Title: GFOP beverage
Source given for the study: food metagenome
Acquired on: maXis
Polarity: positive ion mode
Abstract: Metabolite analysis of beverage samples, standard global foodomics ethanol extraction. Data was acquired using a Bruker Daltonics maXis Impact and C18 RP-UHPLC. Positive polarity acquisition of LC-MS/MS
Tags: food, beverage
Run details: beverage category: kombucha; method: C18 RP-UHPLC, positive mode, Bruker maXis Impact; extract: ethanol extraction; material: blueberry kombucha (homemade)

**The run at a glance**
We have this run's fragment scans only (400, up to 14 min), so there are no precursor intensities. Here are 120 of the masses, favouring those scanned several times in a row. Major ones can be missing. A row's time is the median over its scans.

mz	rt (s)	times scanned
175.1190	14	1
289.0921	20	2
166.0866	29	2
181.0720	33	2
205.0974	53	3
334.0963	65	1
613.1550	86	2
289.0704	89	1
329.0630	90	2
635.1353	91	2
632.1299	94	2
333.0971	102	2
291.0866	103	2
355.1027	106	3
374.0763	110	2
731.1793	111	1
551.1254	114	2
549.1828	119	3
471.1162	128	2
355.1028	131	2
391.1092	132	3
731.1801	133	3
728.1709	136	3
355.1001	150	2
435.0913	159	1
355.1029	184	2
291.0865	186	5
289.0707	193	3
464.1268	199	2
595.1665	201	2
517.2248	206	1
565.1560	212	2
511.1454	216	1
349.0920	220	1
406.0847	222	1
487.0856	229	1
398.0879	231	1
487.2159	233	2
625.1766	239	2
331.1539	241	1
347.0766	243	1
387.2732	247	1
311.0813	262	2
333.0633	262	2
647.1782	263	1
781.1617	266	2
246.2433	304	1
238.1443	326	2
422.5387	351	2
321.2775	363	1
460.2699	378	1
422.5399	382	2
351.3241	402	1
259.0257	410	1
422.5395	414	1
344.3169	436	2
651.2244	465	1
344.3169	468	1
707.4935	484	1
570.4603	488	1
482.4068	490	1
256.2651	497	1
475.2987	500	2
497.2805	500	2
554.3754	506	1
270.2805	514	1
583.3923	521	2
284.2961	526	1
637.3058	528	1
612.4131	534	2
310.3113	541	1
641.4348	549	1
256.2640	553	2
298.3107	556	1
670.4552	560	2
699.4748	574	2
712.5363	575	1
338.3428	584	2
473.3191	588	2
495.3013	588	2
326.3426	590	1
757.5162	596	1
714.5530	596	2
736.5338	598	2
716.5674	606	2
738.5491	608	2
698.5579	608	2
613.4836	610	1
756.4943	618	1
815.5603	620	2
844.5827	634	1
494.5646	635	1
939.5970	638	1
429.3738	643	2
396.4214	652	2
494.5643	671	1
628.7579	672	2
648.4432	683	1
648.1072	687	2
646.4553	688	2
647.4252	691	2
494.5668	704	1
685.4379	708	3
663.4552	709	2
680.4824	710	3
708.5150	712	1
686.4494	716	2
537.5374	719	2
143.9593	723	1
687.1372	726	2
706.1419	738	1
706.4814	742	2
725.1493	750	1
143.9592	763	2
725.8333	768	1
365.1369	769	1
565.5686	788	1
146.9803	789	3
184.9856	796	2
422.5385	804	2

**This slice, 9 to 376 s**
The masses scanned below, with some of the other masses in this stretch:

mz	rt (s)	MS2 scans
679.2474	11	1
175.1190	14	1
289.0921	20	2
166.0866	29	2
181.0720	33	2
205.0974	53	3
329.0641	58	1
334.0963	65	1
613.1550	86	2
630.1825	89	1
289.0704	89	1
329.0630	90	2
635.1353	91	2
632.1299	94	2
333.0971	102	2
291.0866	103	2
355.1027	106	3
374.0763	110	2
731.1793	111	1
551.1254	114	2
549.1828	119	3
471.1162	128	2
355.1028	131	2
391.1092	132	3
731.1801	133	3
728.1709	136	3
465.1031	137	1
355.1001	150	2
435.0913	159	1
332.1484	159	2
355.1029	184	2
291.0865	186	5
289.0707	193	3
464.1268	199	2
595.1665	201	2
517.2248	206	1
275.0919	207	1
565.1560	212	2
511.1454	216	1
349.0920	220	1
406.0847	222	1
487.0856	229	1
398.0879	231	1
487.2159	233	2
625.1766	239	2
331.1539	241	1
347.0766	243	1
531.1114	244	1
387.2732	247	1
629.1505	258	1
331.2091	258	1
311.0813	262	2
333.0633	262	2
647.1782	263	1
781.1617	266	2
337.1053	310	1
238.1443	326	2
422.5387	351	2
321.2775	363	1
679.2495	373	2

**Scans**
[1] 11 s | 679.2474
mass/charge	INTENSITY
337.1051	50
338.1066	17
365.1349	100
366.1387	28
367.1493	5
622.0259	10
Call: Formula candidates: C33H40N2NaO12+ 0.23.

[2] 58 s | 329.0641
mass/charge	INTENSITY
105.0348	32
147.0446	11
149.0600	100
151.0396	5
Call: Tentatively Epigallocatechin, Oc1cc(O)c2c(c1)OC(c1cc(O)c(O)c(O)c1)C(O)C2 (C15H14O7, [M+Na]+). This ion alone may not settle the call. (p = 0.68).
Peaks:
151.0396: C8H7O3+
149.0600: C9H9O2+
147.0446: C9H7O2+

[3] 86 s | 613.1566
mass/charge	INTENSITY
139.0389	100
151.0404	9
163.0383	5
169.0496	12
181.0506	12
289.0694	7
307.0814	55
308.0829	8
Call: Ion formula C30H29O14+; adduct and structure open. (p = 1.00). Likely class: Flavonoids.
Peaks:
307.0814: C15H15O7+
181.0506: C9H9O4+
169.0496: C8H9O4+
139.0389: C7H7O3+

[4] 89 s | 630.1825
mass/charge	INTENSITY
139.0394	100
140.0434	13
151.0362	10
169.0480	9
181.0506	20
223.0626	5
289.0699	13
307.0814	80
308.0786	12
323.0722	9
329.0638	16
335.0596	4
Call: Ion formula C30H32NO14+; adduct and structure open. (p = 0.94).
Peaks:
307.0814: C15H15O7+
181.0506: C9H9O4+
139.0394: C7H7O3+

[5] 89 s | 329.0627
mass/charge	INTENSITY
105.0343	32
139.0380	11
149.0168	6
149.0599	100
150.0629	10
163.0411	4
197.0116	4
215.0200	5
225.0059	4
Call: Tentatively Epigallocatechin, Oc1cc(O)c2c(c1)OC(c1cc(O)c(O)c(O)c1)C(O)C2 (C15H14O7, [M+Na]+). This ion alone may not settle the call. (p = 0.55).
Peaks:
215.0200: C8H7O7+
149.0599: C9H9O2+
105.0343: C7H5O+

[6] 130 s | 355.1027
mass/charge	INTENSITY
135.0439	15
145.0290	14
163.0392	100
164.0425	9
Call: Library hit: Chlorogenic Acid; C16H18O9; [M+H]+; c1(C=CC(=O)OC2CC(O)(C(=O)O)CC(O)C2O)ccc(O)c(O)c1. The spectrum does not separate it from Cryptochlorogenic acid (O=C(C=Cc1ccc(O)c(O)c1)OC1C(O)CC(O)(C(=O)O)CC1O).
Peaks:
163.0392: C9H7O3+
145.0290: C9H5O2+
135.0439: C8H7O2+

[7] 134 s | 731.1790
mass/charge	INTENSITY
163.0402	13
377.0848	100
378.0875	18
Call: Elutes with scan 6, and the two masses fit one molecule, C16H18O9, as [M+H]+ there and [2M+Na]+ here. So this ion is probably C32H36NaO18+.
Peaks:
377.0848: C16H18NaO9+
163.0402: C9H7O3+

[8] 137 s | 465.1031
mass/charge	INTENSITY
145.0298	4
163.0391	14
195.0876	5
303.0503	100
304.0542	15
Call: Ion formula C21H21O12+; adduct and structure open. (p = 1.00).
Peaks:
303.0503: C15H11O7+
163.0391: C9H7O3+
Ranked candidates:
Delphinidin 3-galactoside, OCC1OC(Oc2cc3c(O)cc(O)cc3[o+]c2-c2cc(O)c(O)c(O)c2)C(O)C(O)C1O as [M]+ 38%
Isoquercitroside, O=c1c(OC2OC(C(O)CO)C(O)C2O)c(-c2ccc(O)c(O)c2)oc2cc(O)cc(O)c12 as [M+H]+ 10%
Delphinidin 3-galactoside, [O-]c1c(O)cc(-c2[o+]c3cc(O)cc(O)c3cc2OC2OC(CO)C(O)C(O)C2O)cc1O as [M+H]+ 9%
Hyperoside, O=c1c(OC2OC(CO)C(O)C(O)C2O)c(-c2ccc(O)c(O)c2)oc2cc(O)cc(O)c12 as [M+H]+ 5%
Spiraeoside, O=c1c(O)c(-c2ccc(OC3OC(CO)C(O)C(O)C3O)c(O)c2)oc2cc(O)cc(O)c12 as [M+H]+ 3%
not listed 35%

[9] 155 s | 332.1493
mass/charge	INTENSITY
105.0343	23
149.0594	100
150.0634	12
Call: [M+NH4]+ of C18H18O5; probably Diethylene glycol dibenzoate, O=C(OCCOCCOC(=O)c1ccccc1)c1ccccc1 or a near isomer. (p = 0.89).
Peaks:
149.0594: C9H9O2+
105.0343: C7H5O+
Ranked candidates for C18H18O5 [M+NH4]+:
Diethylene glycol dibenzoate, O=C(OCCOCCOC(=O)c1ccccc1)c1ccccc1 49%
not listed 51%

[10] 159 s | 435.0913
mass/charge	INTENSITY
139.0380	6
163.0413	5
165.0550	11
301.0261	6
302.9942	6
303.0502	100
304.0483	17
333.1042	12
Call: Formula candidates: C14H20N4O10P+ 0.27. Mass differences fit C5H8O4 to 303.0502.

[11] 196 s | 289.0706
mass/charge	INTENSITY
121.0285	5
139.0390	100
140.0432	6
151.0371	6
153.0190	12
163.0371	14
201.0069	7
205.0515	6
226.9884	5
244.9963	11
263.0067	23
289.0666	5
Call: Tentatively Dihydrokaempferol, O=C1c2c(O)cc(O)cc2OC(c2ccc(O)cc2)C1O (C15H12O6, [M+H]+). This scan alone may not settle the call. (p = 0.69).
Peaks:
153.0190: C7H5O4+
139.0390: C7H7O3+
121.0285: C7H5O2+
Ranked candidates for C15H12O6 [M+H]+:
Dihydrokaempferol, O=C1c2c(O)cc(O)cc2OC(c2ccc(O)cc2)C1O 69%
not listed 31%

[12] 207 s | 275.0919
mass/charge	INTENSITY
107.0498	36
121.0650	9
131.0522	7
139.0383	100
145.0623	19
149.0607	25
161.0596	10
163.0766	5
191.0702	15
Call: C15H14O5, seen as [M+H]+. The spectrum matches Afzelechin, Oc1ccc(C2Oc3cc(O)cc(O)c3CC2O)cc1 (MSI level 2).
Peaks:
191.0702: C11H11O3+ (C4H4O2 lost)
163.0766: C10H11O2+
161.0596: C10H9O2+
149.0607: C9H9O2+
139.0383: C7H7O3+
121.0650: C8H9O+
107.0498: C7H7O+ hydroxybenzyl

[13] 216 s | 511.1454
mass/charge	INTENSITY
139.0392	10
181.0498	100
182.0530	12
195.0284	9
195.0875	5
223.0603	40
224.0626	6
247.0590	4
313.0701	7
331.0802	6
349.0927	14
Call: C23H27O13+; most likely C23H26O13 as [M+H]+. No structure assigned. (p = 0.98).
Peaks:
349.0927: C17H17O8+
223.0603: C11H11O5+
195.0875: C7H15O6+
195.0284: C9H7O5+
181.0498: C9H9O4+
139.0392: C7H7O3+
Ranked candidates for C23H26O13 [M+H]+:
COc1cc(C(=O)C(=Cc2c(O)cc(O)cc2O)OC2OC(CO)C(O)C(O)C2O)cc(OC)c1O 10%
not listed 90%

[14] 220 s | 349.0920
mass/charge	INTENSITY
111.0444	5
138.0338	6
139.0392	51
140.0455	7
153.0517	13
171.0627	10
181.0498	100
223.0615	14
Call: C17H17O8+; most likely C17H16O8 as [M+H]+. No structure assigned. (p = 0.98). Likely class: Flavonoids.
Peaks:
223.0615: C11H11O5+
181.0498: C9H9O4+
139.0392: C7H7O3+
111.0444: C6H7O2+
Ranked candidates for C17H16O8 [M+H]+:
2-(4-hydroxy-3,5-dimethoxyphenyl)chromene-2,3,5,7-tetrol, COc1cc(C2(O)Oc3cc(O)cc(O)c3C=C2O)cc(OC)c1O 10%
COc1cc(OC)c2c(c1)OC(c1cc(O)c(O)c(O)c1)C(O)C2=O 3%
not listed 87%

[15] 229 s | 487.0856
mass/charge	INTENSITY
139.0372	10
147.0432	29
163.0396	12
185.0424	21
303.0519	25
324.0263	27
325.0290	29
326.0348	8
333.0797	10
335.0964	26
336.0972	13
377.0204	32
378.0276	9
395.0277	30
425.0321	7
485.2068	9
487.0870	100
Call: Ion formula C21H20NaO12+; adduct and structure open.

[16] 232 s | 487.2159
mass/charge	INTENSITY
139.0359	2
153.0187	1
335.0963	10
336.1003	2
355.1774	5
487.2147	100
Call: C21H36NaO11+; most likely C21H36O11 as [M+Na]+. No structure assigned. (p = 0.96).
Peaks:
487.2147: C21H36NaO11+ (precursor)
335.0963: C11H20NaO10+
153.0187: C7H5O4+
139.0359: C5H8NaO3+

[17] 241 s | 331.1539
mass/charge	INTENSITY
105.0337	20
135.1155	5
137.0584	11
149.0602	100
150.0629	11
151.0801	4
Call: Tentative composition C19H23O5+. The call may need more than this one scan. (p = 0.66).
Peaks:
149.0602: C9H9O2+
105.0337: C7H5O+

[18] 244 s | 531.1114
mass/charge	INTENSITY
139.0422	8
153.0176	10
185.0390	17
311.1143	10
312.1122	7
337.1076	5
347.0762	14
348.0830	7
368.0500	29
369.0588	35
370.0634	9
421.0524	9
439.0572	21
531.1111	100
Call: [M+Na]+ of C23H24O13; probably Syringetin-3-O-glucoside, COc1cc(-c2oc3cc(O)cc(O)c3c(=O)c2OC2OC(CO)C(O)C(O)C2O)cc(OC)c1O or a near isomer. (p = 0.78).
Peaks:
531.1111: C23H24NaO13+ (precursor)
369.0588: C17H14NaO8+
368.0500: C17H13NaO8+•
348.0830: C15H17NaO8+•
347.0762: C17H15O8+
337.1076: C20H17O5+
312.1122: C20H17NaO2+•
311.1143: C15H19O7+
153.0176: C7H5O4+

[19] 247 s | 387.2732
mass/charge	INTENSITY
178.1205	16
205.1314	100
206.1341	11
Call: Ion formula C20H36N4NaO2+; adduct and structure open. (p = 0.98).
Peaks:
205.1314: C10H18N2NaO+
178.1205: C9H17NNaO+

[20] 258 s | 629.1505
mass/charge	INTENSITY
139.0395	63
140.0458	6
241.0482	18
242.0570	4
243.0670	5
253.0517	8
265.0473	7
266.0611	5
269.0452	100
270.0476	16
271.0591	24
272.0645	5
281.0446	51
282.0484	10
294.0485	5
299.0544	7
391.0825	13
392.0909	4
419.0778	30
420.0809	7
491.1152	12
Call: [M+H]+ of C30H28O15; a weak lead is O=C(C=Cc1cc(O)c(O)c2c(=O)c(O)cc(C3Oc4cc(O)cc(O)c4CC3O)cc12)OC1CC(O)(C(=O)O)CC(O)C1O or something close to it. (p = 0.50).
Peaks:
419.0778: C23H15O8+
391.0825: C22H15O7+
281.0446: C16H9O5+
269.0452: C15H9O5+
139.0395: C7H7O3+
Ranked candidates for C30H28O15 [M+H]+:
O=C(C=Cc1cc(O)c(O)c2c(=O)c(O)cc(C3Oc4cc(O)cc(O)c4CC3O)cc12)OC1CC(O)(C(=O)O)CC(O)C1O 21%
not listed 79%

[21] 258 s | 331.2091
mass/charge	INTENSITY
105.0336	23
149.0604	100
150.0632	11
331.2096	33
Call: No confident match or formula.

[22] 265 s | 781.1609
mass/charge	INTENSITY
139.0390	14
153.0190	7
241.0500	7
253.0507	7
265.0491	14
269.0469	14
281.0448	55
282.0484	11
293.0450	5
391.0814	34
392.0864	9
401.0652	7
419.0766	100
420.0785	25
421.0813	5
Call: C37H33O19+; most likely C37H32O19 as [M+H]+. No structure assigned. (p = 0.75).
Peaks:
419.0766: C23H15O8+
401.0652: C23H13O7+
391.0814: C22H15O7+
293.0450: C17H9O5+
281.0448: C16H9O5+
265.0491: C16H9O4+
253.0507: C15H9O4+
241.0500: C14H9O4+
153.0190: C7H5O4+
139.0390: C7H7O3+
Ranked candidates for C37H32O19 [M+H]+:
O=C(C=Cc1cc(O)c(O)c2c(O)c(=O)cc(C3Oc4cc(O)cc(O)c4CC3OC(=O)c3cc(O)c(O)c(O)c3)cc12)OC1CC(O)(C(=O)O)CC(O)C1O 41%
not listed 59%

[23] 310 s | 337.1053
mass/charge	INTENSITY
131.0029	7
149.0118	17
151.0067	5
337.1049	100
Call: Ion formula C18H18NaO5+; adduct and structure open. This ion alone may not settle the call.

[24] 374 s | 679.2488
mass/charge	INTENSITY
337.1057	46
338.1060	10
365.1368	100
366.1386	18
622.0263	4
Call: Formula candidates: C33H40N2NaO12+ 0.11.

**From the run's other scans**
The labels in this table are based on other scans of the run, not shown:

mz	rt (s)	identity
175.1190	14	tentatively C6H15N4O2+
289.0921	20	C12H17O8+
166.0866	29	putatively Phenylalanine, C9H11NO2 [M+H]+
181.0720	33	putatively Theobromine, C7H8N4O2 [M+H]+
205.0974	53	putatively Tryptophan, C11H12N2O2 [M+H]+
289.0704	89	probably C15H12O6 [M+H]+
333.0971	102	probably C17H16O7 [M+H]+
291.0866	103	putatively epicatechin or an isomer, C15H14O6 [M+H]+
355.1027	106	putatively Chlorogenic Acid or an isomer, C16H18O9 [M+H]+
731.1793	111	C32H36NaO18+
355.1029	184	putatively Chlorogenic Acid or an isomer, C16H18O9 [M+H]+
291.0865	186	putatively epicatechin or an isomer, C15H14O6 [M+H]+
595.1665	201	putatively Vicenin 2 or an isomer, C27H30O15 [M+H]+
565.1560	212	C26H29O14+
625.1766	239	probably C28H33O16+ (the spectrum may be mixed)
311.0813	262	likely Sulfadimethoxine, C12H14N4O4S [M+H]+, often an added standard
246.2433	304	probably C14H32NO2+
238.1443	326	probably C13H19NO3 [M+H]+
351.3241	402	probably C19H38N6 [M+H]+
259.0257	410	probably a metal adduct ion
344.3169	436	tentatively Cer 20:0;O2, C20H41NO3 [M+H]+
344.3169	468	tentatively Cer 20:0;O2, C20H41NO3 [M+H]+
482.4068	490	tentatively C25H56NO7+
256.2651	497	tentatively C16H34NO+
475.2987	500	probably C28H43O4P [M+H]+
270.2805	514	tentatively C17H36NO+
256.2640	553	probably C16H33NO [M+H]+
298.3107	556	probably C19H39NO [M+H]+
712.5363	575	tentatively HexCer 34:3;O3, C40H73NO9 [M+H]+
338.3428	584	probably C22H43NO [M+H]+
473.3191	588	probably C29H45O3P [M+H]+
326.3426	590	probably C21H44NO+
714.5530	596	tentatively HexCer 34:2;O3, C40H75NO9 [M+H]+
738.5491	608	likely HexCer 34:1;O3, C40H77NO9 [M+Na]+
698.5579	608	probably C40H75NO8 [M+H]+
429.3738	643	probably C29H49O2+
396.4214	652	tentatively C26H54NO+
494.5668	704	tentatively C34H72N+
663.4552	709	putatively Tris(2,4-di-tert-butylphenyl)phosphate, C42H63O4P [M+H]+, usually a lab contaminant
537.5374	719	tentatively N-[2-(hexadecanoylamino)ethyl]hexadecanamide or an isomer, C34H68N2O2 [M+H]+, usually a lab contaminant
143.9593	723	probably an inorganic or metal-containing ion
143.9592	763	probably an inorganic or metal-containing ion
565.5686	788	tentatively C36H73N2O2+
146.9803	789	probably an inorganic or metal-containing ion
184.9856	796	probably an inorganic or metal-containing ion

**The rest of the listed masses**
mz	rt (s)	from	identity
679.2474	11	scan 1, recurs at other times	not assigned (perhaps background, or a peak's tail)
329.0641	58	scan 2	tentatively Epigallocatechin, C15H14O7 [M+Na]+
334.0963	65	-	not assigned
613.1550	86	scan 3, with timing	probably [2M+H]+ of the molecule that gives 329.0630 (tentatively Epigallocatechin)
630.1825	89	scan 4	C30H32NO14+
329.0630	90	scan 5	tentatively Epigallocatechin, C15H14O7 [M+Na]+
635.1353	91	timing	probably [2M+Na]+ of the molecule that gives 329.0630 (tentatively Epigallocatechin)
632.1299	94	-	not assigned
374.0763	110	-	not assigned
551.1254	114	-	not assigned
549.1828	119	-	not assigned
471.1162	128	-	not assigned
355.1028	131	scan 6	putatively Chlorogenic Acid or an isomer, C16H18O9 [M+H]+
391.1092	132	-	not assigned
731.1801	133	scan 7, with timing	probably [2M+Na]+ of the molecule that gives 355.1028 (putatively Chlorogenic Acid or an isomer)
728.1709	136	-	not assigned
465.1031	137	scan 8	C21H21O12+
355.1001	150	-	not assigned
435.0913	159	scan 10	not assigned
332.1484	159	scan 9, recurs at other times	likely Diethylene glycol dibenzoate or an isomer, C18H18O5 [M+NH4]+, usually a lab contaminant (perhaps background, or a peak's tail)
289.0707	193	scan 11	tentatively Dihydrokaempferol, C15H12O6 [M+H]+
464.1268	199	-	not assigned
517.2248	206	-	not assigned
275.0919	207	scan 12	putatively Afzelechin, C15H14O5 [M+H]+
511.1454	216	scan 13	probably C23H26O13 [M+H]+
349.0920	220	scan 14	probably C17H16O8 [M+H]+
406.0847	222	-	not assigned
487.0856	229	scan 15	probably C21H20NaO12+
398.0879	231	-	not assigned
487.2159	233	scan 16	probably C21H36O11 [M+Na]+
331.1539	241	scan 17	tentatively C19H23O5+
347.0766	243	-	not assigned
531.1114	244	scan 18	likely Syringetin-3-O-glucoside or an isomer, C23H24O13 [M+Na]+
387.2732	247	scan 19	C20H36N4NaO2+
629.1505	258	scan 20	tentatively O=C(C=Cc1cc(O)c(O)c2c(=O)c(O)cc(C3Oc4cc(O)cc(O)c4CC3O)cc12)OC1CC(O)(C(=O)O)CC(O)C1O or an isomer, C30H28O15 [M+H]+
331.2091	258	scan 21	not assigned
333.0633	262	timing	probably [M+Na]+ of the molecule that gives 311.0813 (likely Sulfadimethoxine), often an added standard
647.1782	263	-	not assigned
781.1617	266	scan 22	probably C37H32O19 [M+H]+
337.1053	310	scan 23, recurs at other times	probably C18H18NaO5+ (perhaps background, or a peak's tail)
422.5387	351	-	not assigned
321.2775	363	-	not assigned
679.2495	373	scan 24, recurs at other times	not assigned (perhaps background, or a peak's tail)
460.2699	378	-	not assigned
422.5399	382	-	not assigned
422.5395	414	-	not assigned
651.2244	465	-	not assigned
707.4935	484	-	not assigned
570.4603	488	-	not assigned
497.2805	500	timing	probably [M+Na]+ of the molecule that gives 475.2987 (C28H43O4P)
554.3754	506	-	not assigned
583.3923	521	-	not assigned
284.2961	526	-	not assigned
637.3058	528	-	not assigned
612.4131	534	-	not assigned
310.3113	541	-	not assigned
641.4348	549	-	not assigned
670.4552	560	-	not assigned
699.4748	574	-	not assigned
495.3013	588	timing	probably [M+Na]+ of the molecule that gives 473.3191 (C29H45O3P)
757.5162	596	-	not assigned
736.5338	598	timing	probably [M+Na]+ of the molecule that gives 714.5530 (tentatively HexCer 34:2;O3)
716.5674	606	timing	probably [M+H]+ of the molecule that gives 738.5491 (likely HexCer 34:1;O3)
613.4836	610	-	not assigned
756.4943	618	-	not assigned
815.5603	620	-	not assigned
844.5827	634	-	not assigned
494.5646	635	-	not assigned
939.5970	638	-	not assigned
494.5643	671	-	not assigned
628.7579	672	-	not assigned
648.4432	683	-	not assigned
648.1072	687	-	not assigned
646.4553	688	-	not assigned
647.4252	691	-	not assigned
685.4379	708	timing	probably [M+Na]+ of the molecule that gives 663.4552 (putatively Tris(2,4-di-tert-butylphenyl)phosphate), usually a lab contaminant
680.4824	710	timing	probably [M+NH4]+ of the molecule that gives 663.4552 (putatively Tris(2,4-di-tert-butylphenyl)phosphate), usually a lab contaminant
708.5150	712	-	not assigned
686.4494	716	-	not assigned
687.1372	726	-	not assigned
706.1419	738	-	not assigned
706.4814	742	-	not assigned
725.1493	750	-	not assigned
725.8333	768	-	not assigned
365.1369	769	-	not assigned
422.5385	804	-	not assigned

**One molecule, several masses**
- At 90 s, 3 masses probably come from one molecule, tentatively Epigallocatechin (C15H14O7): 329.0630 [M+Na]+, 613.1550 [2M+H]+ and 635.1353 [2M+Na]+.
- At 131 s, 2 masses probably come from one molecule, putatively Chlorogenic Acid or an isomer (C16H18O9): 355.1028 [M+H]+ and 731.1801 [2M+Na]+.
- At 262 s, 2 masses probably come from one molecule, likely Sulfadimethoxine (C12H14N4O4S), often an added standard: 311.0813 [M+H]+ and 333.0633 [M+Na]+.
- At 500 s, 2 masses probably come from one molecule, C28H43O4P: 475.2987 [M+H]+ and 497.2805 [M+Na]+.
- At 588 s, 2 masses probably come from one molecule, C29H45O3P: 473.3191 [M+H]+ and 495.3013 [M+Na]+.
- At 596 s, 2 masses probably come from one molecule, tentatively HexCer 34:2;O3 (C40H75NO9): 714.5530 [M+H]+ and 736.5338 [M+Na]+.
- At 608 s, 2 masses probably come from one molecule, likely HexCer 34:1;O3 (C40H77NO9): 738.5491 [M+Na]+ and 716.5674 [M+H]+.
- At 709 s, 3 masses probably come from one molecule, putatively Tris(2,4-di-tert-butylphenyl)phosphate (C42H63O4P), usually a lab contaminant: 663.4552 [M+H]+, 685.4379 [M+Na]+ and 680.4824 [M+NH4]+.